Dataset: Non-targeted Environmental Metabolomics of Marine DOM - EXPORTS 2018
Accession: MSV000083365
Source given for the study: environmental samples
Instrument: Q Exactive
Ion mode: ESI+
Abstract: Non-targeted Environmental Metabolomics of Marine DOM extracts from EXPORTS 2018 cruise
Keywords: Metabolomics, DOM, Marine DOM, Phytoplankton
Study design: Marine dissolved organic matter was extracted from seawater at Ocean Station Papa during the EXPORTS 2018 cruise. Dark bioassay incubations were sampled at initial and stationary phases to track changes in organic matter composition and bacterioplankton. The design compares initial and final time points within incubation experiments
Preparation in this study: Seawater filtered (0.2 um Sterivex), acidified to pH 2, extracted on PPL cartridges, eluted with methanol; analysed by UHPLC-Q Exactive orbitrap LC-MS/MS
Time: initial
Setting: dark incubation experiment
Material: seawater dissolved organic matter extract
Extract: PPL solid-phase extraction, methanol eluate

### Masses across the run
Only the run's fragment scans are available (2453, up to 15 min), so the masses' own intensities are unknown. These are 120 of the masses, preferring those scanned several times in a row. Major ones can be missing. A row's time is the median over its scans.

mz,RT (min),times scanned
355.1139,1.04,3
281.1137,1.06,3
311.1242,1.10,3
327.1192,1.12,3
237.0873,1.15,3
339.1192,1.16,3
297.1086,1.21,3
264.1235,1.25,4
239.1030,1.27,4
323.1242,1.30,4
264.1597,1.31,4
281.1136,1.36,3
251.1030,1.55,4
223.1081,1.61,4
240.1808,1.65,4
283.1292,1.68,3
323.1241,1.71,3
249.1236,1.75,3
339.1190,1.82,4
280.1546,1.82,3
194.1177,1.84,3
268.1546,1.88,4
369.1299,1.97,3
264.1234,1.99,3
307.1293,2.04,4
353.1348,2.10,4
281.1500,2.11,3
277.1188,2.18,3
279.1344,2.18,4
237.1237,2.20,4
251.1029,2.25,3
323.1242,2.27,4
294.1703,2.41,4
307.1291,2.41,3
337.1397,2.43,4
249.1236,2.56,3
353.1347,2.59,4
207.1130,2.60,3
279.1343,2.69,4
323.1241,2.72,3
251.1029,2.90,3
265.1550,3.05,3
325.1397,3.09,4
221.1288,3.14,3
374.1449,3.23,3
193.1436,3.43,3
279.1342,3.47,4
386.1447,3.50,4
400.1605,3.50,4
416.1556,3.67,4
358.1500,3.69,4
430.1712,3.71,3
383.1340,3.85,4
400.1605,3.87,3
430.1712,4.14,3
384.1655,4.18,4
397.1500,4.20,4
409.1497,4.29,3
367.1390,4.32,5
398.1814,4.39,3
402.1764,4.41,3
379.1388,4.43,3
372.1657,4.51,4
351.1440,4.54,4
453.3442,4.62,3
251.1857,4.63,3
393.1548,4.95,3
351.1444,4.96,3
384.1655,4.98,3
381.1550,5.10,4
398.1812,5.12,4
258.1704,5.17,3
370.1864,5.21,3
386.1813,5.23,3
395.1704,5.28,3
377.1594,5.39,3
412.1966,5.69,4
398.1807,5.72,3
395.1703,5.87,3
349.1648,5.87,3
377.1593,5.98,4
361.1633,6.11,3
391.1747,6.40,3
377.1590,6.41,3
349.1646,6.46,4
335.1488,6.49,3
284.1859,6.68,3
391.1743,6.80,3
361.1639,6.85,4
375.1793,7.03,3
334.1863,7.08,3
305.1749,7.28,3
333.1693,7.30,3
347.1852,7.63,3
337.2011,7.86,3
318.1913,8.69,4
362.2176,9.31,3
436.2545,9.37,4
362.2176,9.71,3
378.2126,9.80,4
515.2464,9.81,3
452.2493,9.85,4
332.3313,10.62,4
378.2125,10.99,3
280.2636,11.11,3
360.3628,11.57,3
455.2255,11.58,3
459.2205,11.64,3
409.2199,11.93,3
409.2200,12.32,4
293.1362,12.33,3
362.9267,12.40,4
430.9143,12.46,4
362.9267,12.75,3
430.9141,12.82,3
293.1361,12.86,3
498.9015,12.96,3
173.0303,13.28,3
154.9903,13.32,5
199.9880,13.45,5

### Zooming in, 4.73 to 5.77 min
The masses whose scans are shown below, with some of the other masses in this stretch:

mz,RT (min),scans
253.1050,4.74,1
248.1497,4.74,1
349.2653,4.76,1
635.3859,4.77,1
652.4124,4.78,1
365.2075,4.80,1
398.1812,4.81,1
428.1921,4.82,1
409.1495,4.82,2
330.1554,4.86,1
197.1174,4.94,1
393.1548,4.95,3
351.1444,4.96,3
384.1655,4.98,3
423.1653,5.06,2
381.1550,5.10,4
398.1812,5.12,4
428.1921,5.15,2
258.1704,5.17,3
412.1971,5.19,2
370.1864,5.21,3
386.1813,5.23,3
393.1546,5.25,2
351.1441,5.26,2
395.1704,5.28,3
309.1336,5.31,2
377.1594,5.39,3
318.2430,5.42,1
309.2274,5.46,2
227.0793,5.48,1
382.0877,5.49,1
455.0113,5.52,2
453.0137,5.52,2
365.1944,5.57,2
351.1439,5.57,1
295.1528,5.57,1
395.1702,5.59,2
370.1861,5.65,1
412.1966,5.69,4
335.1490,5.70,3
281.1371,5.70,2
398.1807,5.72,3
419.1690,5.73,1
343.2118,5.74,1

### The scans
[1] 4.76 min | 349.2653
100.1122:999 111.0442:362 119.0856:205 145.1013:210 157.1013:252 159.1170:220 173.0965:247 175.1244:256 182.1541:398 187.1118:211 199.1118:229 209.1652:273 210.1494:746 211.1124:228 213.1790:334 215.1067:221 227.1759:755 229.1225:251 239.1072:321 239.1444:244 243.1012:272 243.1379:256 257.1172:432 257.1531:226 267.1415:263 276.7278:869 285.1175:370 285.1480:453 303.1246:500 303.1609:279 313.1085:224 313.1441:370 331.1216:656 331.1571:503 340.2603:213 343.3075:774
Small ions: 159.1170 C12H15+, 157.1013 C12H13+, 145.1013 C11H13+, 111.0442 C6H7O2+, 100.1122 C6H14N+.

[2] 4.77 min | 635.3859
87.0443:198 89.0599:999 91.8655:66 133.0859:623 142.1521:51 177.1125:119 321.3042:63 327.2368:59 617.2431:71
[M+H]+ of C28H58O15, probably HO-PEG14-OH, OCCOCCOCCOCCOCCOCCOCCOCCOCCOCCOCCOCCOCCOCCO.
Candidates for C28H58O15 [M+H]+, with the chance of each: HO-PEG14-OH, OCCOCCOCCOCCOCCOCCOCCOCCOCCOCCOCCOCCOCCOCCO 82%; something else 18%

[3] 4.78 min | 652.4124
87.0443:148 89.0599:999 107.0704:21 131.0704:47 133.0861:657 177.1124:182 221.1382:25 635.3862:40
Appears at about the same time as scan 2, and together they fit one molecule, C28H58O15, as [M+H]+ there and [M+NH4]+ here. Formula C28H58O15, ion [M+NH4]+. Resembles HO-PEG14-OH (OCCOCCOCCOCCOCCOCCOCCOCCOCCOCCOCCOCCOCCOCCO) but not peak for peak; possibly an isomer.

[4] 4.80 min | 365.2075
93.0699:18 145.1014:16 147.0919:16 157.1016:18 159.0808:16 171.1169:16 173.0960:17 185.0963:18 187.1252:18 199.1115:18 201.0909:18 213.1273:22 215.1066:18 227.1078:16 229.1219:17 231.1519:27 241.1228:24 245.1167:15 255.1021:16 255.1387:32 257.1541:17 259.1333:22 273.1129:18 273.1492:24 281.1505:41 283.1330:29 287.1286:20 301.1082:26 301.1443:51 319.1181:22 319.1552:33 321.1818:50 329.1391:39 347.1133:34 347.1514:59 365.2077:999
Small ions: 171.1169 C13H15+, 157.1016 C12H13+, 147.0919 C9H11N2+, 145.1014 C11H13+, 93.0699 C7H9+.

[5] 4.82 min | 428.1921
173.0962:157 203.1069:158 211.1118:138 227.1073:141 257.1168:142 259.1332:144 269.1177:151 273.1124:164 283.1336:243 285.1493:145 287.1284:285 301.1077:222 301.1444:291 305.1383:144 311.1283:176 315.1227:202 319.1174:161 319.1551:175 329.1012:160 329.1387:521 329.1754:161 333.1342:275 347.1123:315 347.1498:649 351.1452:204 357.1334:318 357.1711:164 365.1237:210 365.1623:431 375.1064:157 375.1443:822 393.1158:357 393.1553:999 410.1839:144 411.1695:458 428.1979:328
Ion formula C20H30NO9+; adduct and structure open.

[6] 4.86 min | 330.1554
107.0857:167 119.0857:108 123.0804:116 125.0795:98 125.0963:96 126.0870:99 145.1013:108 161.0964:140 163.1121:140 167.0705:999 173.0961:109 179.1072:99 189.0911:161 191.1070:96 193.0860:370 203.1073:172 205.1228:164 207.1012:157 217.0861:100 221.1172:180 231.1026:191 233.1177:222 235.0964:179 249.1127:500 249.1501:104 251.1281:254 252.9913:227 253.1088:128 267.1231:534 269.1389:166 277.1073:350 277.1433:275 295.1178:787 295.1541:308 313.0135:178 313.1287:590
C15H24NO7+; most likely C15H20O7 as [M+NH4]+. No structure assigned.

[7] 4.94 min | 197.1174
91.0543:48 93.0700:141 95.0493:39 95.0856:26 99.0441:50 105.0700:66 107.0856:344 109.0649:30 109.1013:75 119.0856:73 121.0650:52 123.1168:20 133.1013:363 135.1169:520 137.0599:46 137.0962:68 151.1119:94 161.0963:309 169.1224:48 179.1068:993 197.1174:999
C11H16O3, seen as [M+H]+. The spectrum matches Loliolide, C1(=O)C=C2C(C)(C)CC(O)CC2(C)O1 (MSI level 2).

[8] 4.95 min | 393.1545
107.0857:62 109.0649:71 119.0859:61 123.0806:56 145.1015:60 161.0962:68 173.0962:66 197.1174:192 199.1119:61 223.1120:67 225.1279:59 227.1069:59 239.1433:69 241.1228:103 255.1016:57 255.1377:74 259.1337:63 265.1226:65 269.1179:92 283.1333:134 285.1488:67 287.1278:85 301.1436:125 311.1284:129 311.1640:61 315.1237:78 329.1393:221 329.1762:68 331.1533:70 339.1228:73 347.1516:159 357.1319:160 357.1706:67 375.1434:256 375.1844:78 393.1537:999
C20H25O8+; most likely C20H24O8 as [M+H]+. No structure assigned.

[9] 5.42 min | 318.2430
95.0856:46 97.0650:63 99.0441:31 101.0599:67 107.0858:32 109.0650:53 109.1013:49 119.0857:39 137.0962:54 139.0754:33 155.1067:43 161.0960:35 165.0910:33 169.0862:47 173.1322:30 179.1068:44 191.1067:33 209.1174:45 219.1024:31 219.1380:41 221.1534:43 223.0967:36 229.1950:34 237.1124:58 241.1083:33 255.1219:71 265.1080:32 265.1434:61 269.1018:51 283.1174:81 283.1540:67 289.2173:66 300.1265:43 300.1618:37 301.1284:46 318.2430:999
Ion formula C20H32NO2+; adduct and structure open. This scan alone may not settle the call.

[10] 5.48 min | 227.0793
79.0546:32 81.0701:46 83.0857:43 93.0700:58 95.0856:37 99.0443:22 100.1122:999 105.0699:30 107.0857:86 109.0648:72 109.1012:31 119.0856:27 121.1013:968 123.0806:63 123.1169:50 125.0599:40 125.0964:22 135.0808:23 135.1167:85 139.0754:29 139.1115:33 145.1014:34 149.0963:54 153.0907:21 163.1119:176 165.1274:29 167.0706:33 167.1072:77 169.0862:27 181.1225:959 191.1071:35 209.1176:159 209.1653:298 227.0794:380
Best ion formula, uncertain: C11H12N2NaO2+. This spectrum alone may not be enough to confirm it. Some main peaks are unassigned, so the spectrum may be mixed.

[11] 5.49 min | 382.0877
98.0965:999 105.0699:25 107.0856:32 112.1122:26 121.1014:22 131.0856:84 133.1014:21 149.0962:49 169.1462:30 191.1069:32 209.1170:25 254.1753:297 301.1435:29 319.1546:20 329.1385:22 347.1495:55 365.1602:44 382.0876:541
Small ions: 131.0856 C10H11+, 98.0965 C6H12N+. Candidate ion formulas, none certain: C18H21ClNO4S+ 0.14.

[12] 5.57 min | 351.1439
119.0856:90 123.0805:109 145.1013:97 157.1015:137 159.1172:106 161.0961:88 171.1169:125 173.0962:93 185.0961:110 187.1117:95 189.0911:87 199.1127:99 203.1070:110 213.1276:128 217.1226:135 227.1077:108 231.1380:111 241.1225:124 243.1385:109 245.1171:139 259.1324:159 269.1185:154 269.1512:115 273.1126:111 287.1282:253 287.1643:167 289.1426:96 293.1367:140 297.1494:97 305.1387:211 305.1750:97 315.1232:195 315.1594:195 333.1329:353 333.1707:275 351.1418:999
Losses from the precursor: H2O to 333.1329, 2 H2O to 315.1232, CH2O2 to 305.1387, CH2O2 + H2O to 287.1282. Small ions: 171.1169 C13H15+, 159.1172 C12H15+, 157.1015 C12H13+, 145.1013 C11H13+, 119.0856 C9H11+.

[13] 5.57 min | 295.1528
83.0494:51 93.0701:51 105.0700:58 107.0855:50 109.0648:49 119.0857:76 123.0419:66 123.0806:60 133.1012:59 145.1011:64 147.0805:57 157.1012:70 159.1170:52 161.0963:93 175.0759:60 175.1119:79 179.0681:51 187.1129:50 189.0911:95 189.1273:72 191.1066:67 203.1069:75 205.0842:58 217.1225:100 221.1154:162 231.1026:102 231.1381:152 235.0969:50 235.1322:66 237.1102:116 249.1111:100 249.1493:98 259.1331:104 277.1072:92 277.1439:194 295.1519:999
Losses from the precursor: C2H6O to 249.1111, C2H4O2 to 235.1322. Best ion formula, uncertain: C14H24NaO5+. This scan alone may not settle the call.

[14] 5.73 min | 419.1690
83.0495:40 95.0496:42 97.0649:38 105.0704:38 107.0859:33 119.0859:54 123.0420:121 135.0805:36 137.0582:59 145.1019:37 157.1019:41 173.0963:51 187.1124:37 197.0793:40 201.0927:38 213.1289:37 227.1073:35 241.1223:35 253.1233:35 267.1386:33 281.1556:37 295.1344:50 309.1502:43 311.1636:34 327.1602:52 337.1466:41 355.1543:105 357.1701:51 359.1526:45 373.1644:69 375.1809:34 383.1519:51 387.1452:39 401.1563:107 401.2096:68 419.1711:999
Losses from the precursor: CH2O2 to 373.1644. Best ion formula, uncertain: C22H27O8+. This scan alone may not settle the call.

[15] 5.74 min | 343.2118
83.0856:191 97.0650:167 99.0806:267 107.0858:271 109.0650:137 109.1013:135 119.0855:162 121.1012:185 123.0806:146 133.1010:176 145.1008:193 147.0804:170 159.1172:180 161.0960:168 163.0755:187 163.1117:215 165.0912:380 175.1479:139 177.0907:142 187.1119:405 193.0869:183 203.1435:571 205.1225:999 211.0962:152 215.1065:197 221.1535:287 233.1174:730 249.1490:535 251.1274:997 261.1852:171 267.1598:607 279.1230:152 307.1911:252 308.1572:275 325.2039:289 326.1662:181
Losses from the precursor: 2 H2O to 307.1911. Assigned product ions: 267.1598 C15H23O4+, 249.1490 C15H21O3+, 187.1119 C13H15O+. Best ion formula, uncertain: C18H31O6+.

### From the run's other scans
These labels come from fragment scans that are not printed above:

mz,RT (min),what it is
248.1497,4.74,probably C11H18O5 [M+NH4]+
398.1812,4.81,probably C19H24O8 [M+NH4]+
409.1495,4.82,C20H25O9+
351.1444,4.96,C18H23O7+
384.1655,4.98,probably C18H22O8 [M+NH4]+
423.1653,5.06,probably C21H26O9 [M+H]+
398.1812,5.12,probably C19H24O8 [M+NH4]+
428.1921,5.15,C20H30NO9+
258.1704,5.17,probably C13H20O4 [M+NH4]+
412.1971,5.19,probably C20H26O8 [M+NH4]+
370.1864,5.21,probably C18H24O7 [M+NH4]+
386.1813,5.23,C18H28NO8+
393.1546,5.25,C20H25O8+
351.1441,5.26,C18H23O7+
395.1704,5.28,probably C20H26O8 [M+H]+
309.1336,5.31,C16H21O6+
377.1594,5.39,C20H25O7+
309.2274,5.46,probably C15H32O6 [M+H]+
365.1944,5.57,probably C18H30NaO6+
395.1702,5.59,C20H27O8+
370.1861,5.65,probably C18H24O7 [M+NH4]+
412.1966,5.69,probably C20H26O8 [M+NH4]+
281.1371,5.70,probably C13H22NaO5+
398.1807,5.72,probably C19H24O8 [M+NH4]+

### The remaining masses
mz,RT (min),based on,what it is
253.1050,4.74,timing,probably [M+Na]+ of the molecule that gives 248.1497 (C11H18O5)
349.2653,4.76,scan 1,not assigned
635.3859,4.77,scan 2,"likely HO-PEG14-OH, C28H58O15 [M+H]+, usually a lab contaminant"
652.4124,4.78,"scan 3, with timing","probably [M+NH4]+ of the molecule that gives 635.3859 (likely HO-PEG14-OH), usually a lab contaminant"
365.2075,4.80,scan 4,not assigned
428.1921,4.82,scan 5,C20H30NO9+
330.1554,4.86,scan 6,probably C15H20O7 [M+NH4]+
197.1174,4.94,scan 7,"putatively Loliolide, C11H16O3 [M+H]+"
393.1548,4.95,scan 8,probably C20H24O8 [M+H]+
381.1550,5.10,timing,probably [M+H]+ of the molecule that gives 398.1812 (C19H24O8)
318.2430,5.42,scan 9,probably C20H32NO2+
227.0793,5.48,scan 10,tentatively C11H12N2NaO2+ (the spectrum may be mixed)
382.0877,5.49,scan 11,not assigned
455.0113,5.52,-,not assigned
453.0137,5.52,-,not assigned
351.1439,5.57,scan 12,not assigned
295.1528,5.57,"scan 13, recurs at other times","tentatively C14H24NaO5+ (perhaps background, or a peak's tail)"
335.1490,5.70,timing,probably [M+H-H2O]+ of the molecule that gives 370.1861 (C18H24O7)
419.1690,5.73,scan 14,tentatively C22H27O8+
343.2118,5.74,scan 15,tentatively C18H31O6+

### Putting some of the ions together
- At 4.74 min, 2 masses probably come from one molecule, C11H18O5: 248.1497 [M+NH4]+ and 253.1050 [M+Na]+.
- At 4.77 min, 2 masses probably come from one molecule, likely HO-PEG14-OH (C28H58O15), usually a lab contaminant: 635.3859 [M+H]+ and 652.4124 [M+NH4]+.
- At 5.12 min, 2 masses probably come from one molecule, C19H24O8: 398.1812 [M+NH4]+ and 381.1550 [M+H]+.
- At 5.65 min, 2 masses probably come from one molecule, C18H24O7: 370.1861 [M+NH4]+ and 335.1490 [M+H-H2O]+.